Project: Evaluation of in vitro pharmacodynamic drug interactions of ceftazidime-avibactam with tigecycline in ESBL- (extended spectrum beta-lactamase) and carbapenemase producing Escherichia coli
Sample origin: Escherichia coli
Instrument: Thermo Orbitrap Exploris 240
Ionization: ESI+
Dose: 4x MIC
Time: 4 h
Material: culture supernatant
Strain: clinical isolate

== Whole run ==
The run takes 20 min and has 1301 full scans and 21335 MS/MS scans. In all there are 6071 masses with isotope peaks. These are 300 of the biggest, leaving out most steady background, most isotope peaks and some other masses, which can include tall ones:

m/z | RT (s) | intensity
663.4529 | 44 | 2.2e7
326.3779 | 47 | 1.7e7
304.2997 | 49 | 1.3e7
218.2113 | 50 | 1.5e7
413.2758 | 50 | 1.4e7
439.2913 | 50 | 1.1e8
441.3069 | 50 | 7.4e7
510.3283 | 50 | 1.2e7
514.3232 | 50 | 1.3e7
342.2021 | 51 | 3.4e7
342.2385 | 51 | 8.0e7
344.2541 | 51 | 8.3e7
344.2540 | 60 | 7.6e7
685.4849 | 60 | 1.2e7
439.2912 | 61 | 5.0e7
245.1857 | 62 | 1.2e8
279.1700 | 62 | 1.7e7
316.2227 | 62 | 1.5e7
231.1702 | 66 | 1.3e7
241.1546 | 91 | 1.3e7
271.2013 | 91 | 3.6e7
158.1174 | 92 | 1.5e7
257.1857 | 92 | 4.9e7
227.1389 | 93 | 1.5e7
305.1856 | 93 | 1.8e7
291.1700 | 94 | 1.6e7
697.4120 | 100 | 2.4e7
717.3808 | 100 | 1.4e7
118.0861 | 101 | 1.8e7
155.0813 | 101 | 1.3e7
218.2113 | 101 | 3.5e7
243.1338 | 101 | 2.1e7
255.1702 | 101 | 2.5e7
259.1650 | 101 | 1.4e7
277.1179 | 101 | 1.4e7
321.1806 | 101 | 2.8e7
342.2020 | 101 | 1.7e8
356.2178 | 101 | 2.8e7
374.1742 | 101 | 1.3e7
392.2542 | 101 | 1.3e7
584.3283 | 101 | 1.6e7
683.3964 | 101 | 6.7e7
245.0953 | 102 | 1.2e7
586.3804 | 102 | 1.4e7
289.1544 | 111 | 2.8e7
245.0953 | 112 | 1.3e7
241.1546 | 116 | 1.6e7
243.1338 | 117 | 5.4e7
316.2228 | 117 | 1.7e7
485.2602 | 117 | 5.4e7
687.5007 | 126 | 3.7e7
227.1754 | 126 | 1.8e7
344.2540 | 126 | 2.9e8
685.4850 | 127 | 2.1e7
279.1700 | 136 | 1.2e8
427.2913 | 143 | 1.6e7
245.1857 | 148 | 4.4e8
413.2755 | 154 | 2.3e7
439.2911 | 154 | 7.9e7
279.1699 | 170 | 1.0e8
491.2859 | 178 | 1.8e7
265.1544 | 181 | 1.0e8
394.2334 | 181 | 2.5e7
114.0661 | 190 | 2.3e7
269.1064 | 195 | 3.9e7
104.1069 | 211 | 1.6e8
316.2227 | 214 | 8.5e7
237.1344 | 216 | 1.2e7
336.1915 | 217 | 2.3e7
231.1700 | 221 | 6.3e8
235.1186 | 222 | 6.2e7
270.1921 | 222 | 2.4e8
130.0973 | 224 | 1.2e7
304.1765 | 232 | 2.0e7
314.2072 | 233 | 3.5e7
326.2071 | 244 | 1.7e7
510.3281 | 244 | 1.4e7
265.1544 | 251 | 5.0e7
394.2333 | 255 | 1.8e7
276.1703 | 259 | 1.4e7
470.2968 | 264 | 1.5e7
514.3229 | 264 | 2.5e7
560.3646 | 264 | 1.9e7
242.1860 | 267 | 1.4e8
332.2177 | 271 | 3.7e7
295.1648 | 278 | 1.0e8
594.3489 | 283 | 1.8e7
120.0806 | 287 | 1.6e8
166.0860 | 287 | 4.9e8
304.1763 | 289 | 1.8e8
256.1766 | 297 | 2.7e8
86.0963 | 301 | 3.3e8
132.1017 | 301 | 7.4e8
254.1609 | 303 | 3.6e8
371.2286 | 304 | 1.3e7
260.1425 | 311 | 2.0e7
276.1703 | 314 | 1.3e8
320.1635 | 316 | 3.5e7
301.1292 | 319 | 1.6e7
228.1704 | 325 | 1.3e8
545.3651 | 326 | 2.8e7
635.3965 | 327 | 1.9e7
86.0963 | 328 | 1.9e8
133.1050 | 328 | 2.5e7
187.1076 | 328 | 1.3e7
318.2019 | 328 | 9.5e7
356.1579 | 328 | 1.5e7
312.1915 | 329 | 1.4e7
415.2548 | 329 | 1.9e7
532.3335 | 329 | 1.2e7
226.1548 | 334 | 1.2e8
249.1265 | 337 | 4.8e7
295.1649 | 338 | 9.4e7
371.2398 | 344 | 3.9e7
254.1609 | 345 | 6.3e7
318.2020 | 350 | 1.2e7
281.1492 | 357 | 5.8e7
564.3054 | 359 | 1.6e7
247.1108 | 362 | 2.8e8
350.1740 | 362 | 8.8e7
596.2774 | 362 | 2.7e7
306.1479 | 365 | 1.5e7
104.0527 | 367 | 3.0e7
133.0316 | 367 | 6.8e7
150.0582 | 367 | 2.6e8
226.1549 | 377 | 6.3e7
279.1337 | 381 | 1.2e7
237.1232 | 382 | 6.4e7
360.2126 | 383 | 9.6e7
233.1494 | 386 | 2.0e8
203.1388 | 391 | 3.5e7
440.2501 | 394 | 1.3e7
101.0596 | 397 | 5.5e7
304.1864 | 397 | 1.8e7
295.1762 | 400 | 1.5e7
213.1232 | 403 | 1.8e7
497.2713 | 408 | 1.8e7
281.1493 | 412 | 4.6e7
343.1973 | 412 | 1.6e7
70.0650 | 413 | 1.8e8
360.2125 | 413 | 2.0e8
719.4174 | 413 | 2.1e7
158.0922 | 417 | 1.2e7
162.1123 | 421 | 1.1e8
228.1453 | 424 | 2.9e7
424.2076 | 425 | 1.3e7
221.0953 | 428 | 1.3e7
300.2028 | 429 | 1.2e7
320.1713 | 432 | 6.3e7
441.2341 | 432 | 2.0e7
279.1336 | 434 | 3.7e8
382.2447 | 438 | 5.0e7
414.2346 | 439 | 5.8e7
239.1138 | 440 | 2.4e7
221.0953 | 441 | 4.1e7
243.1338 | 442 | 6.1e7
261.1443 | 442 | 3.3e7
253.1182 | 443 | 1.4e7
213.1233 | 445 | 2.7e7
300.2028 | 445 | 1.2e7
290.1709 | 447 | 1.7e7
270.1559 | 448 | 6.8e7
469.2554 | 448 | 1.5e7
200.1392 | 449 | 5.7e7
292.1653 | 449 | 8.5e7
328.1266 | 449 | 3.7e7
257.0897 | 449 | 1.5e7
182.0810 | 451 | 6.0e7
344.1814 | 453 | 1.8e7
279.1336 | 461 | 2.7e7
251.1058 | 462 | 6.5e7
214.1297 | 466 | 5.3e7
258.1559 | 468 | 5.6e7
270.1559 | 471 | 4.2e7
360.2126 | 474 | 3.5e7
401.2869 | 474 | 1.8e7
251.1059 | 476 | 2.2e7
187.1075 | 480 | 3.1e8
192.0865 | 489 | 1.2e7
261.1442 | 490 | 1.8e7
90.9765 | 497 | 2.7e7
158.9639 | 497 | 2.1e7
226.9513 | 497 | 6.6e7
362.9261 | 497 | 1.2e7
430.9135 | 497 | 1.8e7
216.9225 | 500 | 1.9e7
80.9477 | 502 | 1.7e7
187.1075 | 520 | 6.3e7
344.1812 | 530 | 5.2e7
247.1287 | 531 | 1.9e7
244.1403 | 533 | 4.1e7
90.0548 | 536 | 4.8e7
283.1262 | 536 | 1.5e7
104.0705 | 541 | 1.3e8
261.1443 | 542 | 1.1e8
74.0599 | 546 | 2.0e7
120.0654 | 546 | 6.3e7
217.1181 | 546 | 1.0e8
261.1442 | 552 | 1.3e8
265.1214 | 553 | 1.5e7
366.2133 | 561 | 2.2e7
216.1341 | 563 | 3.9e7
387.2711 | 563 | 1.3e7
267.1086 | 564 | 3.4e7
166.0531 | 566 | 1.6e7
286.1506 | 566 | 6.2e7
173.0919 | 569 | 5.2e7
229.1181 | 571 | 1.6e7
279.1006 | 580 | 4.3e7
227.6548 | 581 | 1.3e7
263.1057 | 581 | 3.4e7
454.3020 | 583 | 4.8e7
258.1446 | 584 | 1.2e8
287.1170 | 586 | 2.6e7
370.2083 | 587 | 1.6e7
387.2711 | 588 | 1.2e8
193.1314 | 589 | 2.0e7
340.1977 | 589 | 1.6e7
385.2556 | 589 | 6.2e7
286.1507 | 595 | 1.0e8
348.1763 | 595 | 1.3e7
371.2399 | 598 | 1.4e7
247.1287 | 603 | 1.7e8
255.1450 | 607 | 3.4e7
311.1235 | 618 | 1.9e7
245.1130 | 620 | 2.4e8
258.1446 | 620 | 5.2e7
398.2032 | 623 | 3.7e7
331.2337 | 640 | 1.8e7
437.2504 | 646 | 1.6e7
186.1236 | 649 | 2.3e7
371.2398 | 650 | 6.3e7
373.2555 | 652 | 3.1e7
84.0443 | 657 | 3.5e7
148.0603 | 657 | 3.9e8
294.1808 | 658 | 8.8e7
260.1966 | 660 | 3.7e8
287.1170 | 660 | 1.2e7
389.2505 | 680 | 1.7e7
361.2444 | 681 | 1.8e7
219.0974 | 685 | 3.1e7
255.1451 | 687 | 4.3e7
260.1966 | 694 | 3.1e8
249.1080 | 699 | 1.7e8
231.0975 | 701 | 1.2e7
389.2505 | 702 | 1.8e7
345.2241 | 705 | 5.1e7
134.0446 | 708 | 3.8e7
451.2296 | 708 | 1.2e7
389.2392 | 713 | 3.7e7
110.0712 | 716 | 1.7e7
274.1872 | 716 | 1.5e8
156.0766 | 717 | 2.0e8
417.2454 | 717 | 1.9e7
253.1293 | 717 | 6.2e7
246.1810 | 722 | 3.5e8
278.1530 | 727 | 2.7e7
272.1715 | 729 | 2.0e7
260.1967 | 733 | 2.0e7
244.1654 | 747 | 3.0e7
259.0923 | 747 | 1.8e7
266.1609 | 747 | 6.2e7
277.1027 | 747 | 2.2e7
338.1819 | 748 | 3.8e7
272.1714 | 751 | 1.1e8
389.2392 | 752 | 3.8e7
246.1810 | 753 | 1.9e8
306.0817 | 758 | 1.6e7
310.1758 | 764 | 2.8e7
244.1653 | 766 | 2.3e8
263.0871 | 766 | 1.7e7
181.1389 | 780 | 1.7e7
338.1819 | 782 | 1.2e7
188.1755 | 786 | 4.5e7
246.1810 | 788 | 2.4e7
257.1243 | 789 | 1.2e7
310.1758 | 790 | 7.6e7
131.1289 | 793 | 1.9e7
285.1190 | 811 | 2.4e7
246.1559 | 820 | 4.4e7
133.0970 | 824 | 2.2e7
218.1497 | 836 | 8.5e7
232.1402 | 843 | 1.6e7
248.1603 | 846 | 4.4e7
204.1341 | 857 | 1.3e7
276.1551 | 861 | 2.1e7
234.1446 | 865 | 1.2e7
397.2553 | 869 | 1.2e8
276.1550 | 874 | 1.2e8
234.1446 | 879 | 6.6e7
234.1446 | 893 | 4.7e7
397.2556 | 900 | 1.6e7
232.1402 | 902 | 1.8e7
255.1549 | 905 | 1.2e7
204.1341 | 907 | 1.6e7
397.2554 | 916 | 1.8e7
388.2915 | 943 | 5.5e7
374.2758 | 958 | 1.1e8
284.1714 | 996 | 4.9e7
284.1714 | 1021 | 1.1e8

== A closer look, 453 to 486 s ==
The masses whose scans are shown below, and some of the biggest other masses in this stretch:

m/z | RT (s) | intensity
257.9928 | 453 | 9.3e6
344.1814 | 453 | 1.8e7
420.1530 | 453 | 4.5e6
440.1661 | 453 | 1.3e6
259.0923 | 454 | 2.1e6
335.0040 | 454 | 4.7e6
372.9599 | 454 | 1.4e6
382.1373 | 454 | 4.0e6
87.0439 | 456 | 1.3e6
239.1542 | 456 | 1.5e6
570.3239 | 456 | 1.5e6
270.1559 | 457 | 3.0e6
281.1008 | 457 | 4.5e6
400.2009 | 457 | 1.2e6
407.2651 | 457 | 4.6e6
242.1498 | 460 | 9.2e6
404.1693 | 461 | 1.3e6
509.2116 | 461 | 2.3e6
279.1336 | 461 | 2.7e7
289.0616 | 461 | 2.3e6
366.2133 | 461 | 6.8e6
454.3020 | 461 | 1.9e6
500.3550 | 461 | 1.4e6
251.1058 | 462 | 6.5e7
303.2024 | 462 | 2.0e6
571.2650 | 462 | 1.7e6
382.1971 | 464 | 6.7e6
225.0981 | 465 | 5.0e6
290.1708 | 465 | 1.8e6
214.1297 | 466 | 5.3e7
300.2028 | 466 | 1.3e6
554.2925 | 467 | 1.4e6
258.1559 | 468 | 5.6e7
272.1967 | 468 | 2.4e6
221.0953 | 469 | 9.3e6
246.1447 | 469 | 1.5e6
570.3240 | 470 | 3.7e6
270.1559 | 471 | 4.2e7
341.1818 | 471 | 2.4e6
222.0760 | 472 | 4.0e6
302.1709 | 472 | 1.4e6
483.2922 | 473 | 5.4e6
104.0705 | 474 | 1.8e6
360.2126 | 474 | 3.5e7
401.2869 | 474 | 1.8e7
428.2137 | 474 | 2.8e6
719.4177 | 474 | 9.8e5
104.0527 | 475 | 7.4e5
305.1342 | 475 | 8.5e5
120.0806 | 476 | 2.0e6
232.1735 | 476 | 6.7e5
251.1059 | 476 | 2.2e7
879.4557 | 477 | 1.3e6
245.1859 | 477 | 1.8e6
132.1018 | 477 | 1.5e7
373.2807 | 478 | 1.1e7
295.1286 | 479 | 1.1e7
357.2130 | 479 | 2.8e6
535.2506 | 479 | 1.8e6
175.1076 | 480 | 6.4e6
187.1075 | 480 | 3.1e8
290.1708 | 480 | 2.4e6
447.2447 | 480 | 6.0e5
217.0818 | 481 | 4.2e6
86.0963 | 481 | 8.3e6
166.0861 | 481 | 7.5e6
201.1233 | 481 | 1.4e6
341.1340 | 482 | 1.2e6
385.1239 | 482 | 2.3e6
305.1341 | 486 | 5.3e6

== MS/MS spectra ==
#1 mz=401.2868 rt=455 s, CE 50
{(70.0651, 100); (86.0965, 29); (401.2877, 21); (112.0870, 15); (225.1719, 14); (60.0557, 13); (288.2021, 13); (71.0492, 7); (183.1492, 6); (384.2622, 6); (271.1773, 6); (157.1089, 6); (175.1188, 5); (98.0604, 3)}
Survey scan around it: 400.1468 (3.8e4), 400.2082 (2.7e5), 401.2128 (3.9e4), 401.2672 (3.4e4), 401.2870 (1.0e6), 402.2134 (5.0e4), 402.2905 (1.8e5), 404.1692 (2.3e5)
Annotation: Tentatively Arg-Ile-Ile, CCC(C)C(NC(=O)C(NC(=O)C(N)CCCN=C(N)N)C(C)CC)C(=O)O or a related isomer (C18H36N6O4, [M+H]+). Estimated probability 0.52. Class: Polypeptides.
Candidates for C18H36N6O4 [M+H]+, with the chance of each:
  Arg-Ile-Ile, CCC(C)C(NC(=O)C(NC(=O)C(N)CCCN=C(N)N)C(C)CC)C(=O)O 0.11
  Arg-Leu-Leu, CC(C)CC(NC(=O)C(CC(C)C)NC(=O)C(N)CCCN=C(N)N)C(=O)O 0.05
  Arg-Leu-Ile, CCC(C)C(NC(=O)C(CC(C)C)NC(=O)C(N)CCCN=C(N)N)C(=O)O 0.04
  not listed 0.80
Annotated peaks:
  401.2877 = precursor
  288.2021 = C12H26N5O3+ (C6H11NO lost)
  183.1492 = C10H19N2O+
  175.1188 = C6H15N4O2+
  157.1089 = C6H13N4O+
  112.0870 = C5H10N3+
  86.0965 = C5H12N+
  71.0492 = C4H7O+
  70.0651 = C4H8N+

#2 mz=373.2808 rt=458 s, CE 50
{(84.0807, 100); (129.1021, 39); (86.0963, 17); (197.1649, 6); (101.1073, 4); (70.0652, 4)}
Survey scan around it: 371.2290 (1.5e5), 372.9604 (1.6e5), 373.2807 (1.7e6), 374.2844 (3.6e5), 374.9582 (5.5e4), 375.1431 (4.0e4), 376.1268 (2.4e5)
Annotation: Tentatively Leu-Lys-Leu, CC(C)CC(N)C(=O)NC(CCCCN)C(=O)NC(CC(C)C)C(=O)O or a related isomer (C18H36N4O4, [M+H]+). Estimated probability 0.53.
Annotated peaks:
  197.1649 = C11H21N2O+ (C7H16N2O3 lost)
  129.1021 = C6H13N2O+
  101.1073 = C5H13N2+
  86.0963 = C5H12N+
  84.0807 = C5H10N+
  70.0652 = C4H8N+

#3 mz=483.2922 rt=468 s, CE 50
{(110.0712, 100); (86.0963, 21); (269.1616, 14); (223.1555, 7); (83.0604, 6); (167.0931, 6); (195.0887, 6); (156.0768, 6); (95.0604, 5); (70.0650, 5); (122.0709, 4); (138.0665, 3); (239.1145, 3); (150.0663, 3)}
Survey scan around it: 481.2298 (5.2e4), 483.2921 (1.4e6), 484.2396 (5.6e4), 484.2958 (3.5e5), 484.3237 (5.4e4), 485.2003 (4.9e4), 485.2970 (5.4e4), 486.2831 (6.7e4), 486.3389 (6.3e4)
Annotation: C22H39N6O6+; most likely C22H38N6O6 as [M+H]+. No structure assigned. Estimated probability 1.00.
Annotated peaks:
  269.1616 = C12H21N4O3+
  223.1555 = C11H19N4O+
  167.0931 = C7H11N4O+
  156.0768 = C6H10N3O2+
  110.0712 = C5H8N3+
  95.0604 = C5H7N2+
  86.0963 = C5H12N+
  83.0604 = C4H7N2+
  70.0650 = C4H8N+

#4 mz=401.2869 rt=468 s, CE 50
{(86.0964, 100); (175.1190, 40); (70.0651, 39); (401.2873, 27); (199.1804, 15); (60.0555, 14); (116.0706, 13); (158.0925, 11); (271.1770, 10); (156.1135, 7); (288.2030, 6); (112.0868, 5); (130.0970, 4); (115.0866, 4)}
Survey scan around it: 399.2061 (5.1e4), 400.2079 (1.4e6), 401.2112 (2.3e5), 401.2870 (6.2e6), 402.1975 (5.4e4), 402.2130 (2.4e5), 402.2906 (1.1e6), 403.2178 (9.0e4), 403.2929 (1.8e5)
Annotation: isoleucylleucylarginine, CCC(C)C(N)C(=O)NC(CC(C)C)C(=O)NC(CCCN=C(N)N)C(=O)O or a close isomer (C18H36N6O4, [M+H]+). Estimated probability 0.98. Class: Polypeptides.
Annotated peaks:
  401.2873 = precursor
  288.2030 = C12H26N5O3+ (C6H11NO lost)
  271.1770 = C12H23N4O3+ (C6H14N2O lost)
  199.1804 = C11H23N2O+
  175.1190 = C6H15N4O2+
  158.0925 = C6H12N3O2+
  156.1135 = C7H14N3O+
  130.0970 = C5H12N3O+
  116.0706 = C5H10NO2+
  115.0866 = C5H11N2O+
  112.0868 = C5H10N3+
  86.0964 = C5H12N+
  70.0651 = C4H8N+

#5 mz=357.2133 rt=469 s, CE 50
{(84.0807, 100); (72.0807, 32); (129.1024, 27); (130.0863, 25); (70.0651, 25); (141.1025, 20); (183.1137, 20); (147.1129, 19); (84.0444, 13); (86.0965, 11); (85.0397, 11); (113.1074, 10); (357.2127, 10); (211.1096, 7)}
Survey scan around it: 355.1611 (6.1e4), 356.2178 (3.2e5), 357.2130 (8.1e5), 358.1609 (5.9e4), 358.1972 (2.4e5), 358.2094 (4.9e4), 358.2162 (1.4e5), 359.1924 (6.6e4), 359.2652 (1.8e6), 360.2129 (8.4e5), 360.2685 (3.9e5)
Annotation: C16H29N4O5+; most likely C16H28N4O5 as [M+H]+. No structure assigned. Estimated probability 0.73.
Candidates for C16H28N4O5 [M+H]+, with the chance of each:
  PyroGlu-Val-Lys, CC(C)C(NC(=O)C1CCC(=O)N1)C(=O)NC(CCCCN)C(=O)O 0.26
  not listed 0.74
Annotated peaks:
  357.2127 = precursor
  183.1137 = C9H15N2O2+ (C7H14N2O3 lost)
  147.1129 = C6H15N2O2+
  141.1025 = C7H13N2O+
  130.0863 = C6H12NO2+
  129.1024 = C6H13N2O+
  113.1074 = C6H13N2+
  86.0965 = C5H12N+
  85.0397 = C3H5N2O+
  84.0807 = C5H10N+
  84.0444 = C4H6NO+
  72.0807 = C4H10N+
  70.0651 = C4H8N+

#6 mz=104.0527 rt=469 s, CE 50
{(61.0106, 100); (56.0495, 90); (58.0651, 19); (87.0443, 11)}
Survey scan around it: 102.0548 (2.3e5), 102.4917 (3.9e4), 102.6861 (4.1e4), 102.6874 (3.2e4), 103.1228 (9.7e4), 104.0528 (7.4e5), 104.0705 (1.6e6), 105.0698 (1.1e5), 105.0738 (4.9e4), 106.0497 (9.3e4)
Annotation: The ion is C4H10NS+. May be an in-source fragment. Estimated probability 1.00.
Annotated peaks:
  61.0106 = C2H5S+ (C2H5N lost)
  58.0651 = C3H8N+ (CH2S lost)
  56.0495 = C3H6N+ (CH4S lost)

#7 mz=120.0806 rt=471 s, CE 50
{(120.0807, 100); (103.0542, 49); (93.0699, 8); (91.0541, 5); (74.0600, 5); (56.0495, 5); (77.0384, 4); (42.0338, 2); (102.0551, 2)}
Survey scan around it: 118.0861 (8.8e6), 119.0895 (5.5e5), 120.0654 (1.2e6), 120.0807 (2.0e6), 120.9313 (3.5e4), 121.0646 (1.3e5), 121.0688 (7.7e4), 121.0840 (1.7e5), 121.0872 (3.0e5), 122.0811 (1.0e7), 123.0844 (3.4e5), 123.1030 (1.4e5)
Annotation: The ion is C8H10N+. May be an in-source fragment. Estimated probability 1.00.
Annotated peaks:
  120.0807 = precursor
  103.0542 = C8H7+ (NH3 lost)
  93.0699 = C7H9+ (HCN lost)
  91.0541 = C7H7+ (CH3N lost)
  77.0384 = C6H5+ (C2H5N lost)
  56.0495 = C3H6N+ (C5H4 lost)
  42.0338 = C2H4N+ (C6H6 lost)

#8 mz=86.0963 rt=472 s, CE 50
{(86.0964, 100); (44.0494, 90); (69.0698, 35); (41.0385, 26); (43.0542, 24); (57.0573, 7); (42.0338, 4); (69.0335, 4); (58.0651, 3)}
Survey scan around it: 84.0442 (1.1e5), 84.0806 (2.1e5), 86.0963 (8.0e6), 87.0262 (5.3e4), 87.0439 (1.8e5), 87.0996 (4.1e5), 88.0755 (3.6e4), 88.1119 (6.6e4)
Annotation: The ion is C5H12N+. May be an in-source fragment. Estimated probability 1.00.
Annotated peaks:
  86.0964 = precursor
  69.0698 = C5H9+ (NH3 lost)
  44.0494 = C2H6N+ (C3H6 lost)
  43.0542 = C3H7+ (C2H5N lost)
  42.0338 = C2H4N+ (C3H8 lost)
  41.0385 = C3H5+ (C2H7N lost)

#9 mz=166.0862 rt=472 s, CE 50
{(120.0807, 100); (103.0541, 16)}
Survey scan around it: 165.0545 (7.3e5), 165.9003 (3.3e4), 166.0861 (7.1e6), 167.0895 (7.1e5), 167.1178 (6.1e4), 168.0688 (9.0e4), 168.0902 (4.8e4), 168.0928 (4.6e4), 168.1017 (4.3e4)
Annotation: Level 2: Phenylalanine | C9H11NO2 | [M+H]+ | NC(Cc1ccccc1)C(=O)O.
Annotated peaks:
  120.0807 = C8H10N+ (CH2O2 lost)
  103.0541 = C8H7+ (CH5NO2 lost)

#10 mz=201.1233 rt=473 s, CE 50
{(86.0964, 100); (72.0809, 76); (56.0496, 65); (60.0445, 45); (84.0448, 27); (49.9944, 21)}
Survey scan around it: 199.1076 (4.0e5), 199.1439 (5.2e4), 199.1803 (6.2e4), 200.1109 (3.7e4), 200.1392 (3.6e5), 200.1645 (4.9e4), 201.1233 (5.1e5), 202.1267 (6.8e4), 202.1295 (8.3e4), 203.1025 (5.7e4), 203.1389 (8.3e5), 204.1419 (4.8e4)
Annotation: The ion is C9H17N2O3+. Estimated probability 1.00.
Annotated peaks:
  86.0964 = C5H12N+ (C4H5NO3 lost)
  84.0448 = C4H6NO+ (C5H11NO2 lost)
  72.0809 = C4H10N+ (C5H7NO3 lost)
  60.0445 = C2H6NO+ (C7H11NO2 lost)
  56.0496 = C3H6N+ (C6H11NO3 lost)

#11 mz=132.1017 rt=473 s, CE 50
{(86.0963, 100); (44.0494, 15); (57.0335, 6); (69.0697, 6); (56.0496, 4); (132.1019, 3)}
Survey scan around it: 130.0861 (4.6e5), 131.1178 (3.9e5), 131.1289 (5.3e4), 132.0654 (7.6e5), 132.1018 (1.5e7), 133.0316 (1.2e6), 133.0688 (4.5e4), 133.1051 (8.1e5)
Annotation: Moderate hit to Leucine, CC(C)CC(N)C(=O)O; C6H13NO2 as [M+H]+. The formula is firmer than the structure. Alternative with the same formula: Norleucine (CCCCC(N)C(=O)O).
Annotated peaks:
  132.1019 = precursor
  86.0963 = C5H12N+ (CH2O2 lost)
  69.0697 = C5H9+ (CH5NO2 lost)
  44.0494 = C2H6N+ (C4H8O2 lost)

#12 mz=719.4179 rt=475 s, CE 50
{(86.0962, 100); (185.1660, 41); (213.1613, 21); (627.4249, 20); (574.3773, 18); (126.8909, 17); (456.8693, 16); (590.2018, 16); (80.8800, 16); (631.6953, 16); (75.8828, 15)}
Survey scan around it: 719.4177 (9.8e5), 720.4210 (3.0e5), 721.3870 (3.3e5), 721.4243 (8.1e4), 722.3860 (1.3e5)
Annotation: The ion is C32H59N6O12+. A better scan would help confirm this.

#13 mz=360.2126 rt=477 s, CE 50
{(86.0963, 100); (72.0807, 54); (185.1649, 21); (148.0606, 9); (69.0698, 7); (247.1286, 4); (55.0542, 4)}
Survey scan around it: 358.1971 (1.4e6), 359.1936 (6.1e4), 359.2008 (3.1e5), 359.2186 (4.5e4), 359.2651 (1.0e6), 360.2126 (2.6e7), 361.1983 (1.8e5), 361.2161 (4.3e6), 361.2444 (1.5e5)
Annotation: Tentatively Ile-Val-Glu, CCC(C)C(N)C(=O)NC(C(=O)NC(CCC(=O)O)C(=O)O)C(C)C or a related isomer (C16H29N3O6, [M+H]+). Estimated probability 0.52.
Candidates for C16H29N3O6 [M+H]+, with the chance of each:
  Ile-Val-Glu, CCC(C)C(N)C(=O)NC(C(=O)NC(CCC(=O)O)C(=O)O)C(C)C 0.30
  Leu-Val-Glu, CC(C)CC(N)C(=O)NC(C(=O)NC(CCC(=O)O)C(=O)O)C(C)C 0.06
  Val-Ile-Glu, CCC(C)C(NC(=O)C(N)C(C)C)C(=O)NC(CCC(=O)O)C(=O)O 0.04
  not listed 0.60
Annotated peaks:
  247.1286 = C10H19N2O5+ (C6H11NO lost)
  185.1649 = C10H21N2O+ (C6H9NO5 lost)
  148.0606 = C5H10NO4+
  86.0963 = C5H12N+
  72.0807 = C4H10N+
  69.0698 = C5H9+

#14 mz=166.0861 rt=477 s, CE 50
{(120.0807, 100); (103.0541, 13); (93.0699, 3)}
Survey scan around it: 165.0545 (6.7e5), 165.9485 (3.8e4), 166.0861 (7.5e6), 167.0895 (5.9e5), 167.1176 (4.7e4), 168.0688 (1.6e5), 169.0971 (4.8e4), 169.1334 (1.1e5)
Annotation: Phenylalanine, C9H11NO2, [M+H]+, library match (level 2). SMILES NC(Cc1ccccc1)C(=O)O.
Annotated peaks:
  120.0807 = C8H10N+ (CH2O2 lost)
  103.0541 = C8H7+ (CH5NO2 lost)
  93.0699 = C7H9+ (C2H3NO2 lost)

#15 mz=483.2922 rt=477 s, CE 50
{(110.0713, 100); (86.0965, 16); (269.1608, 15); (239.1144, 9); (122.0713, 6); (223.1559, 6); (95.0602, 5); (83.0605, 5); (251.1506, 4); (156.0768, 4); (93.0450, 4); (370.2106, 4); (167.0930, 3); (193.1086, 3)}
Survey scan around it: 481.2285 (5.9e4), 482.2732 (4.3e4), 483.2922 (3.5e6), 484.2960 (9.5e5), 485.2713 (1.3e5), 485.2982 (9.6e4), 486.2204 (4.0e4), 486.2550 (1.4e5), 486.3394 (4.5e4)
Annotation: C22H39N6O6+; most likely C22H38N6O6 as [M+H]+. No structure assigned. Estimated probability 1.00.
Annotated peaks:
  269.1608 = C12H21N4O3+
  251.1506 = C12H19N4O2+
  239.1144 = C10H15N4O3+
  223.1559 = C11H19N4O+
  156.0768 = C6H10N3O2+
  122.0713 = C6H8N3+
  110.0713 = C5H8N3+
  95.0602 = C5H7N2+
  86.0965 = C5H12N+
  83.0605 = C4H7N2+

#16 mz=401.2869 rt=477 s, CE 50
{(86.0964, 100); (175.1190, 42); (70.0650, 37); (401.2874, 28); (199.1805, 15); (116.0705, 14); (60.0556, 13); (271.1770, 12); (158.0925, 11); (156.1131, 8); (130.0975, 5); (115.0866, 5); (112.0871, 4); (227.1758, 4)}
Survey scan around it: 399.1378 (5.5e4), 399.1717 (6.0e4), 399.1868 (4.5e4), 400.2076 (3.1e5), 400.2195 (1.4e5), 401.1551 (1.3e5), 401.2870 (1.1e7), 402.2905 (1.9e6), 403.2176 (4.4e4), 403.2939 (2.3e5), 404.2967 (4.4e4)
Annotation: isoleucylleucylarginine, CCC(C)C(N)C(=O)NC(CC(C)C)C(=O)NC(CCCN=C(N)N)C(=O)O or a close isomer (C18H36N6O4, [M+H]+). Estimated probability 0.98. Class: Polypeptides.
Annotated peaks:
  401.2874 = precursor
  271.1770 = C12H23N4O3+ (C6H14N2O lost)
  227.1758 = C12H23N2O2+ (C6H14N4O2 lost)
  199.1805 = C11H23N2O+
  175.1190 = C6H15N4O2+
  158.0925 = C6H12N3O2+
  156.1131 = C7H14N3O+
  130.0975 = C5H12N3O+
  116.0705 = C5H10NO2+
  115.0866 = C5H11N2O+
  112.0871 = C5H10N3+
  86.0964 = C5H12N+
  70.0650 = C4H8N+

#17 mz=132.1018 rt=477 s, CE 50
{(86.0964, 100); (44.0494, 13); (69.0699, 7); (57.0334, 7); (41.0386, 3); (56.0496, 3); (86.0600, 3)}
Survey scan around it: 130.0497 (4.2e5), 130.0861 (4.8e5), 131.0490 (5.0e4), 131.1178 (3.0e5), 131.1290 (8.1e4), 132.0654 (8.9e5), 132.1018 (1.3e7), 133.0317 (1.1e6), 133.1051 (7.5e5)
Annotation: C6H13NO2, [M+H]+: Leucine or an isomer (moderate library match). CC(C)CC(N)C(=O)O The spectrum does not separate it from Norleucine (CCCCC(N)C(=O)O).
Annotated peaks:
  86.0964 = C5H12N+ (CH2O2 lost)
  69.0699 = C5H9+ (CH5NO2 lost)
  44.0494 = C2H6N+ (C4H8O2 lost)
  41.0386 = C3H5+ (C3H9NO2 lost)

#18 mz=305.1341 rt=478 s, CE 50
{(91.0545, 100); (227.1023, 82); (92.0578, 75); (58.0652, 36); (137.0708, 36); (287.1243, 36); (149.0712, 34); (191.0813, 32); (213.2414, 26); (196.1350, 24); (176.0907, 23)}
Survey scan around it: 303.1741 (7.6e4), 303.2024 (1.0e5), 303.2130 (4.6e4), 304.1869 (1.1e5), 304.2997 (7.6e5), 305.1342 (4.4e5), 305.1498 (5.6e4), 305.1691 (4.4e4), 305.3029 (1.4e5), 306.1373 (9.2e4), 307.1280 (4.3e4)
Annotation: C12H21N2O7+; most likely C12H20N2O7 as [M+H]+. No structure assigned. Estimated probability 0.90.
Candidates for C12H20N2O7 [M+H]+, with the chance of each:
  OCC(O)C(O)Cc1cncc(C(O)C(O)C(O)CO)n1 0.26
  Deoxyfructosazine, OCC(O)C(O)Cc1cnc(C(O)C(O)C(O)CO)cn1 0.20
  OCC(O)CC(O)c1cnc(C(O)C(O)C(O)CO)cn1 0.05
  CC(O)C(O)C(O)c1cnc(C(O)C(O)C(O)CO)cn1 0.04
  OCC(O)C(O)C(O)c1cnc(CCCC(O)(O)O)cn1 0.03
  not listed 0.42
Annotated peaks:
  287.1243 = C12H19N2O6+ (H2O lost)
  227.1023 = C10H15N2O4+ (C2H6O3 lost)
  191.0813 = C10H11N2O2+
  176.0907 = C7H14NO4+ (C5H7NO3 lost)
  149.0712 = C8H9N2O+
  137.0708 = C7H9N2O+ (C5H12O6 lost)
  91.0545 = C7H7+
  58.0652 = C3H8N+

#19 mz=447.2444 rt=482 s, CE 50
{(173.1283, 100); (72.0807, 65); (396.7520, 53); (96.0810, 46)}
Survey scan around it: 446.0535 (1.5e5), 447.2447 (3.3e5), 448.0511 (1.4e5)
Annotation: C19H35N4O8+; most likely C19H34N4O8 as [M+H]+. No structure assigned. A better scan would help confirm this. Estimated probability 0.93.
Annotated peaks:
  173.1283 = C8H17N2O2+
  96.0810 = C6H10N+
  72.0807 = C4H10N+

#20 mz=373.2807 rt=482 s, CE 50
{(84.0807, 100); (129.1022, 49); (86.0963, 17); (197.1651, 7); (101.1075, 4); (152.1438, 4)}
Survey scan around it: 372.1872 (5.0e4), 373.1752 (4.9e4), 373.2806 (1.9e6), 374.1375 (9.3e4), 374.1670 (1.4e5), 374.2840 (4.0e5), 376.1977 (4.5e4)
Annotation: Tentatively Leu-Lys-Leu, CC(C)CC(N)C(=O)NC(CCCCN)C(=O)NC(CC(C)C)C(=O)O or a related isomer (C18H36N4O4, [M+H]+). Estimated probability 0.53.
Annotated peaks:
  197.1651 = C11H21N2O+ (C7H16N2O3 lost)
  129.1022 = C6H13N2O+
  86.0963 = C5H12N+
  84.0807 = C5H10N+

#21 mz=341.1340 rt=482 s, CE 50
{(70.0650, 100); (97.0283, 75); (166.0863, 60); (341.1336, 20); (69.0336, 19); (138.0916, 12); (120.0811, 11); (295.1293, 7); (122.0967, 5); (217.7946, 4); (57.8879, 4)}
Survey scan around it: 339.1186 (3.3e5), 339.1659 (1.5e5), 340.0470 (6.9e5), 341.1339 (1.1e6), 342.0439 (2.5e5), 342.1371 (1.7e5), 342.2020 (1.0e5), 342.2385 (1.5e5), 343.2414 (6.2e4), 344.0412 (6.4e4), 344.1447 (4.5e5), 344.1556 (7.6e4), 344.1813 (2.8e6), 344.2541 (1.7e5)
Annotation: C15H21N2O7+; most likely C15H20N2O7 as [M+H]+. No structure assigned. Estimated probability 0.77. Class: Carboxylic acids and derivatives.
Annotated peaks:
  341.1336 = precursor
  295.1293 = C14H19N2O5+ (CH2O2 lost)
  166.0863 = C9H12NO2+ (C6H9NO5 lost)
  138.0916 = C8H12NO+
  122.0967 = C8H12N+
  120.0811 = C8H10N+
  97.0283 = C5H5O2+
  70.0650 = C4H8N+
  69.0336 = C4H5O+

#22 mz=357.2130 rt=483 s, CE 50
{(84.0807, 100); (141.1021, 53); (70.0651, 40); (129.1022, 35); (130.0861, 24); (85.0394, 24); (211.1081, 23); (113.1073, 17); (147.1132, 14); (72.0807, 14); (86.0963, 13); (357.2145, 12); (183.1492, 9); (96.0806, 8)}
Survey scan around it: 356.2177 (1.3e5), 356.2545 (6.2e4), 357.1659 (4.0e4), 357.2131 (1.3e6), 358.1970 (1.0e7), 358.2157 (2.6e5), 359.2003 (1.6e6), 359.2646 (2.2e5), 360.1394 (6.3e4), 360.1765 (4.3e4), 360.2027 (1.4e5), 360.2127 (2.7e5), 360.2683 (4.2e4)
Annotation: C16H29N4O5+; most likely C16H28N4O5 as [M+H]+. No structure assigned. Estimated probability 0.73.
Candidates for C16H28N4O5 [M+H]+, with the chance of each:
  PyroGlu-Val-Lys, CC(C)C(NC(=O)C1CCC(=O)N1)C(=O)NC(CCCCN)C(=O)O 0.26
  not listed 0.74
Annotated peaks:
  357.2145 = precursor
  211.1081 = C10H15N2O3+ (C6H14N2O2 lost)
  183.1492 = C10H19N2O+ (C6H10N2O4 lost)
  147.1132 = C6H15N2O2+
  141.1021 = C7H13N2O+
  130.0861 = C6H12NO2+
  129.1022 = C6H13N2O+
  113.1073 = C6H13N2+
  96.0806 = C6H10N+
  86.0963 = C5H12N+
  85.0394 = C3H5N2O+
  84.0807 = C5H10N+
  72.0807 = C4H10N+
  70.0651 = C4H8N+

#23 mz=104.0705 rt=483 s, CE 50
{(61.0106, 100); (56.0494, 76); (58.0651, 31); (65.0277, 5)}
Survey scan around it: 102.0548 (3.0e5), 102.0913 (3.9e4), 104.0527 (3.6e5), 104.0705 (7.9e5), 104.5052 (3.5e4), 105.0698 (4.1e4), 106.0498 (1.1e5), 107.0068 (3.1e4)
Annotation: C4H10NO2+; most likely C4H9NO2 as [M+H]+. No structure assigned. Estimated probability 0.85.
Candidates for C4H9NO2 [M+H]+, with the chance of each:
  (3-aminooxetan-3-yl)methanol, NC1(CO)COC1 0.11
  not listed 0.89
Annotated peaks:
  58.0651 = C3H8N+ (CH2O2 lost)
  56.0494 = C3H6N+ (CH4O2 lost)

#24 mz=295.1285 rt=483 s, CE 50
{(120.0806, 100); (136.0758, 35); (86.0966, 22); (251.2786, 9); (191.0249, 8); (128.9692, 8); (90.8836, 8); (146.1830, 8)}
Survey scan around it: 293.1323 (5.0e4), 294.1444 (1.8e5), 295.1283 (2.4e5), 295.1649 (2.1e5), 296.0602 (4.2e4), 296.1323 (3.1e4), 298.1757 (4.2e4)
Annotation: Best ion formula, uncertain: C14H19N2O5+. Estimated probability 0.73.
Annotated peaks:
  136.0758 = C8H10NO+ (C6H9NO4 lost)
  120.0806 = C8H10N+ (C6H9NO5 lost)
  86.0966 = C5H12N+

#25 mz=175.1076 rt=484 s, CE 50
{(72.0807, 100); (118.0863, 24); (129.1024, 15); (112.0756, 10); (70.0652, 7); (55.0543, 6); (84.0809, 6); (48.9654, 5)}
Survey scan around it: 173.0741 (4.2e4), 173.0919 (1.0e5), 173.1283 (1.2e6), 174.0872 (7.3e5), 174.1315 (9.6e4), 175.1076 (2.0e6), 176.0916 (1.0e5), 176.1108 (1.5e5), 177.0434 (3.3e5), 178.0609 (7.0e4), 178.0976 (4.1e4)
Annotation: Tentatively Gly-Val, CC(C)C(NC(=O)CN)C(=O)O or a related isomer (C7H14N2O3, [M+H]+). Estimated probability 0.57. Class: Carboxylic acids and derivatives.
Annotated peaks:
  129.1024 = C6H13N2O+ (CH2O2 lost)
  118.0863 = C5H12NO2+ (C2H3NO lost)
  112.0756 = C6H10NO+ (CH5NO2 lost)
  84.0809 = C5H10N+ (C2H5NO3 lost)
  72.0807 = C4H10N+ (C3H5NO3 lost)
  70.0652 = C4H8N+ (C3H7NO3 lost)
  55.0543 = C4H7+ (C3H8N2O3 lost)

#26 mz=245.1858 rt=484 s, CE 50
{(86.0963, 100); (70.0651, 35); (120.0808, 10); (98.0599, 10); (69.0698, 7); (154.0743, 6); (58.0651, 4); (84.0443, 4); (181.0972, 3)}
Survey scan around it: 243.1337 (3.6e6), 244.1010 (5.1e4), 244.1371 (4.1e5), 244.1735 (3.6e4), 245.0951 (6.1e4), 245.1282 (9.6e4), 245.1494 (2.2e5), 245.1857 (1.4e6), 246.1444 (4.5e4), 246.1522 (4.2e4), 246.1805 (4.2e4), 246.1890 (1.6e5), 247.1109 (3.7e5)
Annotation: Tentatively H-Leu-Ile-OH, CCC(C)C(NC(=O)C(N)CC(C)C)C(=O)O or a related isomer (C12H24N2O3, [M+H]+). Estimated probability 0.56. Class: Carboxylic acids and derivatives.
Annotated peaks:
  120.0808 = C8H10N+
  98.0599 = C5H8NO+ (C7H17NO2 lost)
  86.0963 = C5H12N+ (C7H13NO3 lost)
  70.0651 = C4H8N+ (C8H17NO3 lost)
  69.0698 = C5H9+ (C7H16N2O3 lost)
  58.0651 = C3H8N+ (C9H17NO3 lost)

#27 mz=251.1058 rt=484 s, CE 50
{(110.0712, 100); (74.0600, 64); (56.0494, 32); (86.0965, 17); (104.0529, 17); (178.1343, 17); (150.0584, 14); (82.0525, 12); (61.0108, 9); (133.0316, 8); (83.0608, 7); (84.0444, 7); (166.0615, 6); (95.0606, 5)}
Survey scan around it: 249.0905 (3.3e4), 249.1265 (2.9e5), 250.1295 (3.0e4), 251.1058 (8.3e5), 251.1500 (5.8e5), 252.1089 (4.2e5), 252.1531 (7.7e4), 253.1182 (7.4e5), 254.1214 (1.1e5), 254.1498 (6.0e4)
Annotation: Small ions: 110.0712 C5H8N3+, 95.0606 C5H7N2+, 86.0965 C5H12N+, 84.0444 C4H6NO+, 74.0600 C3H8NO+, 56.0494 C3H6N+. Commonly read as 110.0712 (histidine immonium), 86.0965 (leucine or isoleucine immonium), though other structures fit. Formula: undetermined. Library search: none.

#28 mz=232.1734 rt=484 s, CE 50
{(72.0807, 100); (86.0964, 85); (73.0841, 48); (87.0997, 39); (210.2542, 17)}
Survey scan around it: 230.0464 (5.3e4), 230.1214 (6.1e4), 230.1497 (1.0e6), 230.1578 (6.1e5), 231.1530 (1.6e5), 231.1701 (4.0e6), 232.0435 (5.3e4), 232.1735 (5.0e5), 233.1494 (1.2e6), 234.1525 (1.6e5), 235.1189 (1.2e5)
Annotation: Tentatively ValylIsoleucine, CCC(C)C(NC(=O)C(N)C(C)C)C(=O)O or a related isomer (C11H22N2O3, [M+H]+). The selected precursor is its M+1 isotope peak. Estimated probability 0.51.

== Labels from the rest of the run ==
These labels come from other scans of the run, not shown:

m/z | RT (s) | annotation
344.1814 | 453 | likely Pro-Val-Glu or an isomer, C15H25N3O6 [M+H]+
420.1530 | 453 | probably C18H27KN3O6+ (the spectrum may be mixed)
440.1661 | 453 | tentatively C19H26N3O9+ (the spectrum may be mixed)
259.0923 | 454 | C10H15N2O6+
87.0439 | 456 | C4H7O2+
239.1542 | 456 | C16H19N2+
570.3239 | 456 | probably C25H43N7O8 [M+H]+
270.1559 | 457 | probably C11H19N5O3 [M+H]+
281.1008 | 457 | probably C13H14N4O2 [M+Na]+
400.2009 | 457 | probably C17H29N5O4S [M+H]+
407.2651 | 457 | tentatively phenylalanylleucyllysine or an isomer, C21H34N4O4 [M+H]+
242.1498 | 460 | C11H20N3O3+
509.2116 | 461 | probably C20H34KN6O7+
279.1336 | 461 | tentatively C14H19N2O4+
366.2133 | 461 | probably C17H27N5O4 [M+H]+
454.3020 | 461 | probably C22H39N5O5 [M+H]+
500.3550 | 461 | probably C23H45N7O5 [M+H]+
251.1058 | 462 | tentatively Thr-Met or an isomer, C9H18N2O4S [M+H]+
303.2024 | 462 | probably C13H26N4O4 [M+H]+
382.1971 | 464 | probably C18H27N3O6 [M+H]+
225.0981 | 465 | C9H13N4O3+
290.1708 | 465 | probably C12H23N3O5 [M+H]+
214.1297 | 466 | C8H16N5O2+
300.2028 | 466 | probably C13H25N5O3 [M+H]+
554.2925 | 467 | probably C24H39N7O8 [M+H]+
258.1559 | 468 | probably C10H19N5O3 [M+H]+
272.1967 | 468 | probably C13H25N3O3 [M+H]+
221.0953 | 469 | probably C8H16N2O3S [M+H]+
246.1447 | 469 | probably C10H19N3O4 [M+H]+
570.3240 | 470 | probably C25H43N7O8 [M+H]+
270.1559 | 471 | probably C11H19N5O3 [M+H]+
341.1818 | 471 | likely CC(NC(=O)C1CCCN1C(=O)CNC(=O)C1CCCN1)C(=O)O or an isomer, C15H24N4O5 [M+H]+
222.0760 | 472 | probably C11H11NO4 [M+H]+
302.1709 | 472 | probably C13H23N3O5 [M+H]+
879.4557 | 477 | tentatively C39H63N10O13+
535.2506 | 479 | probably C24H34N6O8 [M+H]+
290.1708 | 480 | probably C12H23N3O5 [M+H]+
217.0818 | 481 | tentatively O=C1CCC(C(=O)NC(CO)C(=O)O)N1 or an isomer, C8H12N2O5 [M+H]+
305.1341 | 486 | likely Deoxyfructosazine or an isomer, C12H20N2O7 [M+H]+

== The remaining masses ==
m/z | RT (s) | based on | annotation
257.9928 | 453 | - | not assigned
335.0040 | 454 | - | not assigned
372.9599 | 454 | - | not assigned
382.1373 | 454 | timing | probably [M+K]+ of the molecule that gives 344.1814 (likely Pro-Val-Glu or an isomer)
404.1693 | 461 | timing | probably [M+K]+ of the molecule that gives 366.2133 (C17H27N5O4)
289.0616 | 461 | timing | probably [M+K]+ of the molecule that gives 251.1058 (tentatively Thr-Met or an isomer)
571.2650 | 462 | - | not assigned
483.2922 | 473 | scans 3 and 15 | probably C22H38N6O6 [M+H]+
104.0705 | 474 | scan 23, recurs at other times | probably C4H9NO2 [M+H]+ (perhaps background, or a peak's tail)
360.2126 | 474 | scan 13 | tentatively Ile-Val-Glu or an isomer, C16H29N3O6 [M+H]+
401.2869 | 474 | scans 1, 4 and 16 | isoleucylleucylarginine or an isomer, C18H36N6O4 [M+H]+
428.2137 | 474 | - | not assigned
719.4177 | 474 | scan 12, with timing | probably [2M+H]+ of the molecule that gives 360.2126 (tentatively Ile-Val-Glu or an isomer)
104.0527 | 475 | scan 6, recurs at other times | C4H10NS+ (perhaps background, or a peak's tail)
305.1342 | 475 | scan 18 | probably C12H20N2O7 [M+H]+
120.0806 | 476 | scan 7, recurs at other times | C8H10N+ (perhaps background, or a peak's tail)
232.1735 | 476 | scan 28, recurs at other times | perhaps an isotope peak of C11H23N2O3+ (perhaps background, or a peak's tail)
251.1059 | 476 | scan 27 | not assigned
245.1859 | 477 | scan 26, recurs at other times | tentatively H-Leu-Ile-OH or an isomer, C12H24N2O3 [M+H]+ (perhaps background, or a peak's tail)
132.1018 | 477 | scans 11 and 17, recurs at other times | tentatively Leucine or an isomer, C6H13NO2 [M+H]+ (perhaps background, or a peak's tail)
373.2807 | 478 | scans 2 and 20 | tentatively Leu-Lys-Leu or an isomer, C18H36N4O4 [M+H]+
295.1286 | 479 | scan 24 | tentatively C14H19N2O5+
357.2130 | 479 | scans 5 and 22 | probably C16H28N4O5 [M+H]+
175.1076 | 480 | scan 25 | tentatively Gly-Val or an isomer, C7H14N2O3 [M+H]+
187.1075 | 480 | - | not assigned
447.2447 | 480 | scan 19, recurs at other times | probably C19H34N4O8 [M+H]+ (perhaps background, or a peak's tail)
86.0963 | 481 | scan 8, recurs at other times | C5H12N+ (perhaps background, or a peak's tail)
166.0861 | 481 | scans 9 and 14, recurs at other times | putatively Phenylalanine, C9H11NO2 [M+H]+ (perhaps background, or a peak's tail)
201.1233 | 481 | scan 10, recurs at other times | C9H17N2O3+ (perhaps background, or a peak's tail)
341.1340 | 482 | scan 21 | probably C15H20N2O7 [M+H]+
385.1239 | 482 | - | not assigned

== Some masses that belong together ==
- At 453 s, 2 masses probably come from one molecule, likely Pro-Val-Glu or an isomer (C15H25N3O6): 344.1814 [M+H]+ and 382.1373 [M+K]+.
- At 461 s, 2 masses probably come from one molecule, C17H27N5O4: 366.2133 [M+H]+ and 404.1693 [M+K]+.
- At 462 s, 2 masses probably come from one molecule, tentatively Thr-Met or an isomer (C9H18N2O4S): 251.1058 [M+H]+ and 289.0616 [M+K]+.
- At 474 s, 2 masses probably come from one molecule, tentatively Ile-Val-Glu or an isomer (C16H29N3O6): 360.2126 [M+H]+ and 719.4177 [2M+H]+.